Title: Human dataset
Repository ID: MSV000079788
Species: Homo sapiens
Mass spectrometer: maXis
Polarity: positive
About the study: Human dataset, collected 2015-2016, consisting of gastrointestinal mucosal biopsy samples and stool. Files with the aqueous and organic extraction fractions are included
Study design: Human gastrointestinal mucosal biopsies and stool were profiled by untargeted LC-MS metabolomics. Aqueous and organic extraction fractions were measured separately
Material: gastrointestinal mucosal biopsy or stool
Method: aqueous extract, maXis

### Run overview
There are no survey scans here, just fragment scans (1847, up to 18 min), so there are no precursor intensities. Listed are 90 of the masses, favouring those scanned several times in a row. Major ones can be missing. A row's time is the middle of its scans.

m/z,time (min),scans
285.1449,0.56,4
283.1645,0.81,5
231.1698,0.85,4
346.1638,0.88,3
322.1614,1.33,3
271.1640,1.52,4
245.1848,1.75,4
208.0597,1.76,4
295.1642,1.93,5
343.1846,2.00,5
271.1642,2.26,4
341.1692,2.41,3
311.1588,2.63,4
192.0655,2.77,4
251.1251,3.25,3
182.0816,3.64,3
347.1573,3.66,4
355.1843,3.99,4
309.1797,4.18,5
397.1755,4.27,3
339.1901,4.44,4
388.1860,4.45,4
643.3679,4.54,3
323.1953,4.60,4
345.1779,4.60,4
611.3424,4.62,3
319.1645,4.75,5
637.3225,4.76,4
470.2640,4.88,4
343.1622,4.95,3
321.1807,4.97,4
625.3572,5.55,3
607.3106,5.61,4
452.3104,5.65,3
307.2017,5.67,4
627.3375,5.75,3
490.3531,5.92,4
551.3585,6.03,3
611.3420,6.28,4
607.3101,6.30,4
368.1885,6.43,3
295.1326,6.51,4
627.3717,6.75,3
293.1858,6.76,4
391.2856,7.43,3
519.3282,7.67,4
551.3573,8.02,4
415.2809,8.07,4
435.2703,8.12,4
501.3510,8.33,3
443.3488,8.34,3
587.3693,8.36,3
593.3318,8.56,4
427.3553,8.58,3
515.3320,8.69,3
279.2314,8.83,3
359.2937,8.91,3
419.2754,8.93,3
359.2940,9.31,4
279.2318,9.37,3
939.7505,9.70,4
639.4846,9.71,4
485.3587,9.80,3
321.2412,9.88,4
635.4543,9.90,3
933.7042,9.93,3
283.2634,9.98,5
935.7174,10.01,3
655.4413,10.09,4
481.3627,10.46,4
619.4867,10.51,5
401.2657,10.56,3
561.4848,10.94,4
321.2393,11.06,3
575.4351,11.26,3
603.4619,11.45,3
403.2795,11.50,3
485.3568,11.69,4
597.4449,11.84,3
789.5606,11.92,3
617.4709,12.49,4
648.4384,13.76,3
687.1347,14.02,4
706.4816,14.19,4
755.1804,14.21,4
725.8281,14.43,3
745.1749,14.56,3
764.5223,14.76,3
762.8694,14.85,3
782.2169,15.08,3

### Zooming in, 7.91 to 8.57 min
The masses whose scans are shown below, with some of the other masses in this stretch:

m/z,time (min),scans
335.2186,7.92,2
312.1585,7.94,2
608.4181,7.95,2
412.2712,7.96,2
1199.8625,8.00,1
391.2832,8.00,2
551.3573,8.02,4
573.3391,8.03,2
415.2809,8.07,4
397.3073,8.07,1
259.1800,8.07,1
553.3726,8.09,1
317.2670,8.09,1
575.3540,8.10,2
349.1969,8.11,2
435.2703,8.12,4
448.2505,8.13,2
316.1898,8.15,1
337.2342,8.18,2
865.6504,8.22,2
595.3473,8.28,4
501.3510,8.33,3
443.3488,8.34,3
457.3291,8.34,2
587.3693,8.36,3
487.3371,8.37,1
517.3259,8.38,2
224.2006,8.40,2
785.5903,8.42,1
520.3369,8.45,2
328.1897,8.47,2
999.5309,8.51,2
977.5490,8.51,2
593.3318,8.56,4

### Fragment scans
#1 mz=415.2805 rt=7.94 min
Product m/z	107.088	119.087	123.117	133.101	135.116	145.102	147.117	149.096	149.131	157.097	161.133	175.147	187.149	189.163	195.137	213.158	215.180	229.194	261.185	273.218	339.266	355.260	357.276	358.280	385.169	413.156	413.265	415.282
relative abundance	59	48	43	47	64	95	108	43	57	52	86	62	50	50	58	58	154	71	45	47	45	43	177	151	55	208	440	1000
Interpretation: The ion is C24H40NaO4+. Class: Steroids and steroid derivatives.
Peak assignments: 119.087 = C9H11+; 123.117 = C9H15+; 133.101 = C10H13+; 135.116 = C10H15+; 145.102 = C11H13+; 147.117 = C11H15+; 149.096 = C10H13O+; 161.133 = C12H17+; 175.147 = C13H19+; 187.149 = C14H19+; 189.163 = C14H21+; 215.180 = C16H23+; 261.185 = C17H25O2+; 273.218 = C17H30NaO+; 355.260 = C22H36NaO2+; 415.282 = precursor

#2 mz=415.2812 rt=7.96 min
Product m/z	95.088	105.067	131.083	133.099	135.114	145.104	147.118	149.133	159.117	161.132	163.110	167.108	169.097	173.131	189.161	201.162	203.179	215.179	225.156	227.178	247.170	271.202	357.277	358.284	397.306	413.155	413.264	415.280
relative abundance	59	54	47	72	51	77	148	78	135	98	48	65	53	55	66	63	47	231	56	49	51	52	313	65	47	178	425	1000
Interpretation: The ion is C24H40NaO4+. Class: Steroids and steroid derivatives.
Peak assignments: 147.118 = C11H15+; 149.133 = C11H17+; 159.117 = C12H15+; 161.132 = C12H17+; 163.110 = C9H16NaO+; 167.108 = C10H15O2+; 215.179 = C16H23+; 247.170 = C16H23O2+; 271.202 = C17H28NaO+; 415.280 = precursor

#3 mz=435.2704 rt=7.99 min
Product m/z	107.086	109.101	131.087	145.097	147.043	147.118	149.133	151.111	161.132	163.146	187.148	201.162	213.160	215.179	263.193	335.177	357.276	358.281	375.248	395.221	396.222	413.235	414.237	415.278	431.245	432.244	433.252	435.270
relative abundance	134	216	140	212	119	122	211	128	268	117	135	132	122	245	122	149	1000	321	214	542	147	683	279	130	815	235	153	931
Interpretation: Ion formula probably C23H40NaO6+. A better scan would help confirm this.

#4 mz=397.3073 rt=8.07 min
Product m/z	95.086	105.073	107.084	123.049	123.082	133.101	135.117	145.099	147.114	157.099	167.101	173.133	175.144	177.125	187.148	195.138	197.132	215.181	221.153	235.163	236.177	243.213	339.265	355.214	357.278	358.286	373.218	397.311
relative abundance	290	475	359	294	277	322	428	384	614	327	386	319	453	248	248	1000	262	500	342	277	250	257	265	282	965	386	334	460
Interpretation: Ion formula probably C27H41O2+. The call may need more than this one scan.
Peak assignments: 95.086 = C7H11+; 123.082 = C8H11O+; 133.101 = C10H13+; 135.117 = C10H15+; 173.133 = C13H17+; 187.148 = C14H19+; 195.138 = C12H19O2+; 197.132 = C15H17+; 215.181 = C16H23+; 221.153 = C14H21O2+; 236.177 = C15H24O2+•; 243.213 = C18H27+; 357.278 = C24H37O2+; 358.286 = C24H38O2+•; 397.311 = precursor

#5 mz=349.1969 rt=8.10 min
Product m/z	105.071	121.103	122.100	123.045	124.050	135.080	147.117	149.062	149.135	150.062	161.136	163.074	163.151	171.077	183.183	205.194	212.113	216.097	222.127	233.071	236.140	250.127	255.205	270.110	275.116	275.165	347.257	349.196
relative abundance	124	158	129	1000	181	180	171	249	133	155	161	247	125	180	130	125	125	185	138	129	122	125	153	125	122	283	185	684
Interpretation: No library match. No formula scored well. By mass alone: 147.117 C11H15+, 105.071 C8H9+.

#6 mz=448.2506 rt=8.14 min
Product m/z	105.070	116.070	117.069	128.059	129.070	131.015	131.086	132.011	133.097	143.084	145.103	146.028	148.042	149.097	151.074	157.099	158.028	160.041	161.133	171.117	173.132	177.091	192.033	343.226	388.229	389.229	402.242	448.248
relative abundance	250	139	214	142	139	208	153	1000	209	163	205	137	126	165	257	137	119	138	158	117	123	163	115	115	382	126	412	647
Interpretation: Ion formula probably C25H38NO4S+. A better scan would help confirm this.
Peak assignments: 105.070 = C8H9+; 116.070 = C5H10NO2+; 117.069 = C9H9+; 129.070 = C10H9+; 131.015 = C5H7O2S+; 131.086 = C10H11+; 132.011 = C4H6NO2S+; 146.028 = C5H8NO2S+; 148.042 = C5H10NO2S+; 149.097 = C10H13O+; 158.028 = C6H8NO2S+; 161.133 = C12H17+; 171.117 = C13H15+; 173.132 = C13H17+; 177.091 = C11H13O2+; 192.033 = C6H10NO4S+; 343.226 = C22H31O3+; 388.229 = C23H34NO2S+; 448.248 = precursor

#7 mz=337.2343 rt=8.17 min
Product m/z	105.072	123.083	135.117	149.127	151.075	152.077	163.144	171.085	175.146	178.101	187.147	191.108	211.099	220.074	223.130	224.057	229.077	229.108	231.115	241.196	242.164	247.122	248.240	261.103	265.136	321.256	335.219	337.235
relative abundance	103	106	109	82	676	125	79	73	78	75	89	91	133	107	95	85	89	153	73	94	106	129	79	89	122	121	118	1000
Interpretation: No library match. No formula scored well. By mass alone: 163.144 C7H19N2O2+, 135.117 C10H15+.

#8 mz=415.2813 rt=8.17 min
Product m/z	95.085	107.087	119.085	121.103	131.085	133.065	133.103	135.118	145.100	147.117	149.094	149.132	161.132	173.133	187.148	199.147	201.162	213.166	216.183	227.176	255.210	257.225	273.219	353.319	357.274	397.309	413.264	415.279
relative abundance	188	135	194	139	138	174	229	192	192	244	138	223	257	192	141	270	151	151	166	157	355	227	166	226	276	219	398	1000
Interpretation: Ion C24H40NaO4+, likely [M+Na]+ of C24H40O4; structure open. Class: Steroids and steroid derivatives.
Chance of each structure for C24H40O4 [M+Na]+: CC(CCC(=O)O)C1CCC2C3CCC4CC(O)CCC4(C)C3C(O)CC12C, p=0.07; Avideoxycholic acid, CC(CCC(=O)O)C1C(O)CC2C3CCC4CC(O)CCC4(C)C3CCC21C, p=0.06; CC(O)(CCC(=O)O)C1CCC2C3CCC4CC(O)CCC4(C)C3CCC21C, p=0.06; CCCC(C(=O)O)C1CCC2C3C(O)CC4CC(O)CCC4(C)C3CCC12C, p=0.04; CC(CC(O)C(=O)O)C1CCC2C3CCC4CC(O)CCC4(C)C3CCC12C, p=0.04; something else, p=0.73
Peak assignments: 95.085 = C7H11+; 119.085 = C9H11+; 131.085 = C10H11+; 133.065 = C9H9O+; 135.118 = C10H15+; 145.100 = C11H13+; 147.117 = C11H15+; 149.094 = C8H14NaO+; 149.132 = C11H17+; 161.132 = C12H17+; 173.133 = C13H17+; 187.148 = C14H19+; 213.166 = C16H21+; 357.274 = C22H38NaO2+; 415.279 = precursor

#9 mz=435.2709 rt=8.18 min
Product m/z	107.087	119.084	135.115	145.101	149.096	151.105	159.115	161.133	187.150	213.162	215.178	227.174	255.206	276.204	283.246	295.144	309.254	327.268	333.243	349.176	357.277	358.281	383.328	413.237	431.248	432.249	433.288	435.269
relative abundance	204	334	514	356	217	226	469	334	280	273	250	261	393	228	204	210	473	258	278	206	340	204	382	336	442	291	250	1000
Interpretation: [M+Na]+ of C23H40O6; a weak lead is CC(=CC(C)CC(CO)CC(C)CC(C)C(C)O)C=C(CC(C)C(=O)O)C(=O)O or something close to it. A better scan would help confirm this.
Chance of each structure for C23H40O6 [M+Na]+: CC(=CC(C)CC(CO)CC(C)CC(C)C(C)O)C=C(CC(C)C(=O)O)C(=O)O, p=0.27; something else, p=0.73
Peak assignments: 107.087 = C8H11+; 145.101 = C11H13+; 149.096 = C10H13O+; 161.133 = C12H17+; 327.268 = C21H36NaO+; 357.277 = C22H38NaO2+; 435.269 = precursor

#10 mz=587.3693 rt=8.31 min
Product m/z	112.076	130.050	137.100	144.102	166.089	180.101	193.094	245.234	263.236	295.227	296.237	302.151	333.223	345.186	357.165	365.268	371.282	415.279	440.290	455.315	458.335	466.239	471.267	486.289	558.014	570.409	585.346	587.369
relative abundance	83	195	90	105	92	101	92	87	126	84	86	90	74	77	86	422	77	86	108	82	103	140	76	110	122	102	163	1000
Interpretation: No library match. No formula scored well. By mass alone: 130.050 C5H8NO3+.

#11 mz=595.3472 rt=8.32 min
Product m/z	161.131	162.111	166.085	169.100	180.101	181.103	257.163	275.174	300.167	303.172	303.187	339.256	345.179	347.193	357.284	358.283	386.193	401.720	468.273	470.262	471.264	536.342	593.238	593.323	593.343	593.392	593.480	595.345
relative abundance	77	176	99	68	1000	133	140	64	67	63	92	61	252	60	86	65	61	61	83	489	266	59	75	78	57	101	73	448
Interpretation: Ion C33H47N4O6+, likely [M+H]+ of C33H46N4O6; structure open. A better scan would help confirm this.
Peak assignments: 166.085 = C9H12NO2+; 169.100 = C13H13+; 180.101 = C10H14NO2+; 257.163 = C16H21N2O+; 275.174 = C16H23N2O2+; 303.187 = C21H23N2+; 347.193 = C14H27N4O6+; 357.284 = C18H37N4O3+; 468.273 = C28H38NO5+; 470.262 = C26H36N3O5+; 595.345 = precursor

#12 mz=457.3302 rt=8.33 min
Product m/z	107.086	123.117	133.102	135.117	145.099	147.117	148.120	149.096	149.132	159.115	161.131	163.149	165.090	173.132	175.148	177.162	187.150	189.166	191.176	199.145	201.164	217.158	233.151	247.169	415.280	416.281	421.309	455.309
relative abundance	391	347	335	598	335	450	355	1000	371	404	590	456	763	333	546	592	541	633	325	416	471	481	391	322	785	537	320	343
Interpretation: Ion C29H45O4+, likely [M+H]+ of C29H44O4; structure open.

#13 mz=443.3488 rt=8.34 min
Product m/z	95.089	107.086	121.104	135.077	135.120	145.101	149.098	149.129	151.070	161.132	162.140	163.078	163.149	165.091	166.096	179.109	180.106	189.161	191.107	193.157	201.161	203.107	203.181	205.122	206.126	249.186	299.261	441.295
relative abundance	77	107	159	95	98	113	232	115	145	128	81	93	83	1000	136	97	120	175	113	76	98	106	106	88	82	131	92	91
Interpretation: Ion formula probably C29H47O3+.
Peak assignments: 107.086 = C8H11+; 145.101 = C11H13+; 161.132 = C12H17+; 163.149 = C12H19+; 165.091 = C10H13O2+; 191.107 = C12H15O2+; 193.157 = C13H21O+; 203.107 = C13H15O2+; 203.181 = C15H23+; 205.122 = C13H17O2+; 249.186 = C16H25O2+; 299.261 = C18H35O3+

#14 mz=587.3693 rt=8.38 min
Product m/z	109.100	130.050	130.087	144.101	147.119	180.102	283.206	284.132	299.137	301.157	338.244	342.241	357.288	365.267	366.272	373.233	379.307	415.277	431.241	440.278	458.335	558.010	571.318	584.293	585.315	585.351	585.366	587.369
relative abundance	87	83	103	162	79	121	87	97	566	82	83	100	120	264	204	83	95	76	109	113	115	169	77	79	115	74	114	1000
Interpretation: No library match. No formula scored well. By mass alone: 130.087 C6H12NO2+, 130.050 C5H8NO3+.

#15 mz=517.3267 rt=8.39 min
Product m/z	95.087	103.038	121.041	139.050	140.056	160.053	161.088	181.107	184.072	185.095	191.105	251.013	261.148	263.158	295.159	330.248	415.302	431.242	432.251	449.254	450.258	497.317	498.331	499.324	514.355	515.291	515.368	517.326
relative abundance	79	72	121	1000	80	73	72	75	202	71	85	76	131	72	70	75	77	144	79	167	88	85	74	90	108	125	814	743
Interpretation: Ion formula probably C29H45N2O6+.
Peak assignments: 103.038 = C4H7O3+; 121.041 = C6H5N2O+; 139.050 = C6H7N2O2+; 181.107 = C7H17O5+; 185.095 = C13H13O+; 261.148 = C16H21O3+; 431.242 = C25H35O6+; 449.254 = C28H35NO4+•; 517.326 = precursor

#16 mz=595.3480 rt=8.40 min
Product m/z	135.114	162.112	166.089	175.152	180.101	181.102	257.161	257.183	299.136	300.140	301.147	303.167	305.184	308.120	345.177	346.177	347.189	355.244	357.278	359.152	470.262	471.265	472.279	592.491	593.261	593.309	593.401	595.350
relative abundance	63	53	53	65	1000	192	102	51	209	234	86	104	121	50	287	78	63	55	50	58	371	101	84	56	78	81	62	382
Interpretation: Ion C33H47N4O6+, likely [M+H]+ of C33H46N4O6; structure open. Class: Tetrapyrroles and derivatives.
Peak assignments: 135.114 = C5H15N2O2+; 162.112 = C7H16NO3+; 180.101 = C10H14NO2+; 257.161 = C11H21N4O3+; 299.136 = C12H19N4O5+; 300.140 = C21H18NO+; 303.167 = C12H23N4O5+; 345.177 = C14H25N4O6+; 347.189 = C21H23N4O+; 355.244 = C27H31+; 357.278 = C24H37O2+; 470.262 = C26H36N3O5+; 472.279 = C26H38N3O5+; 595.350 = precursor

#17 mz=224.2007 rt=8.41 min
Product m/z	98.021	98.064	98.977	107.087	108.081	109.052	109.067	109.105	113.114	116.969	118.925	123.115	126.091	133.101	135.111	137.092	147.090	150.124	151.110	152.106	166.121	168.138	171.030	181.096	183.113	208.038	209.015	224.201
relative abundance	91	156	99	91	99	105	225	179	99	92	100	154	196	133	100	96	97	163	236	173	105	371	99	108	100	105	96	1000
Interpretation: The ion is C14H26NO+.

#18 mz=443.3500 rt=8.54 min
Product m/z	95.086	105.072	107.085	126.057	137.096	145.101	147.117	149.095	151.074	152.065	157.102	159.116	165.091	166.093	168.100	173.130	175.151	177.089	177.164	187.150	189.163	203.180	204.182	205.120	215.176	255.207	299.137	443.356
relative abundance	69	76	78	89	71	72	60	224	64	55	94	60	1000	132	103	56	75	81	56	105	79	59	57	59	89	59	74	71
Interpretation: Ion formula probably C29H47O3+.
Peak assignments: 95.086 = C7H11+; 107.085 = C8H11+; 137.096 = C9H13O+; 145.101 = C11H13+; 147.117 = C11H15+; 149.095 = C10H13O+; 157.102 = C12H13+; 159.116 = C12H15+; 165.091 = C10H13O2+; 177.164 = C13H21+; 189.163 = C14H21+; 203.180 = C15H23+; 443.356 = precursor

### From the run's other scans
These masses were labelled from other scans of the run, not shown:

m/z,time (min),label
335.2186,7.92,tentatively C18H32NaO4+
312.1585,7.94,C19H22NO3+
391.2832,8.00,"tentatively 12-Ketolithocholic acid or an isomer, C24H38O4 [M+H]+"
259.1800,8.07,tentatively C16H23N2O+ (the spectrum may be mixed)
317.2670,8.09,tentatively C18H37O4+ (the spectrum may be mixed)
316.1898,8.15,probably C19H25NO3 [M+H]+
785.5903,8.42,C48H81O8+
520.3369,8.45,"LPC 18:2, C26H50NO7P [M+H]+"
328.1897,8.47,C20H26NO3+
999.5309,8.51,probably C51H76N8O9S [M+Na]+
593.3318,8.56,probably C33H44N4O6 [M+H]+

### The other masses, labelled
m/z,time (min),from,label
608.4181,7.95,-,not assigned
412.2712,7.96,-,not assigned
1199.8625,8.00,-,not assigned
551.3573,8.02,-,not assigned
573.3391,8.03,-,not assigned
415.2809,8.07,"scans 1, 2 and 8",probably C24H40O4 [M+Na]+
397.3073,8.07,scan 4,tentatively C27H41O2+
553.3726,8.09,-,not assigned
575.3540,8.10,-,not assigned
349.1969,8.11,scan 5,not assigned
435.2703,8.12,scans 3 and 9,"tentatively CC(=CC(C)CC(CO)CC(C)CC(C)C(C)O)C=C(CC(C)C(=O)O)C(=O)O or an isomer, C23H40O6 [M+Na]+"
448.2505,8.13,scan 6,tentatively C25H38NO4S+
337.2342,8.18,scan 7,not assigned
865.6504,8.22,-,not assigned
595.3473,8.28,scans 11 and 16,probably C33H46N4O6 [M+H]+
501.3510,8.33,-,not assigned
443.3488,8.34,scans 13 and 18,tentatively C29H47O3+
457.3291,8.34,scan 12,probably C29H44O4 [M+H]+
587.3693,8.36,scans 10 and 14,not assigned
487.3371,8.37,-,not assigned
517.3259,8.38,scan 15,tentatively C29H45N2O6+
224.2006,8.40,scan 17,probably C14H26NO+
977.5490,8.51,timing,probably [M+H]+ of the molecule that gives 999.5309 (C51H76N8O9S)

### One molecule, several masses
- At 8.51 min, 2 masses probably come from one molecule, C51H76N8O9S: 999.5309 [M+Na]+ and 977.5490 [M+H]+.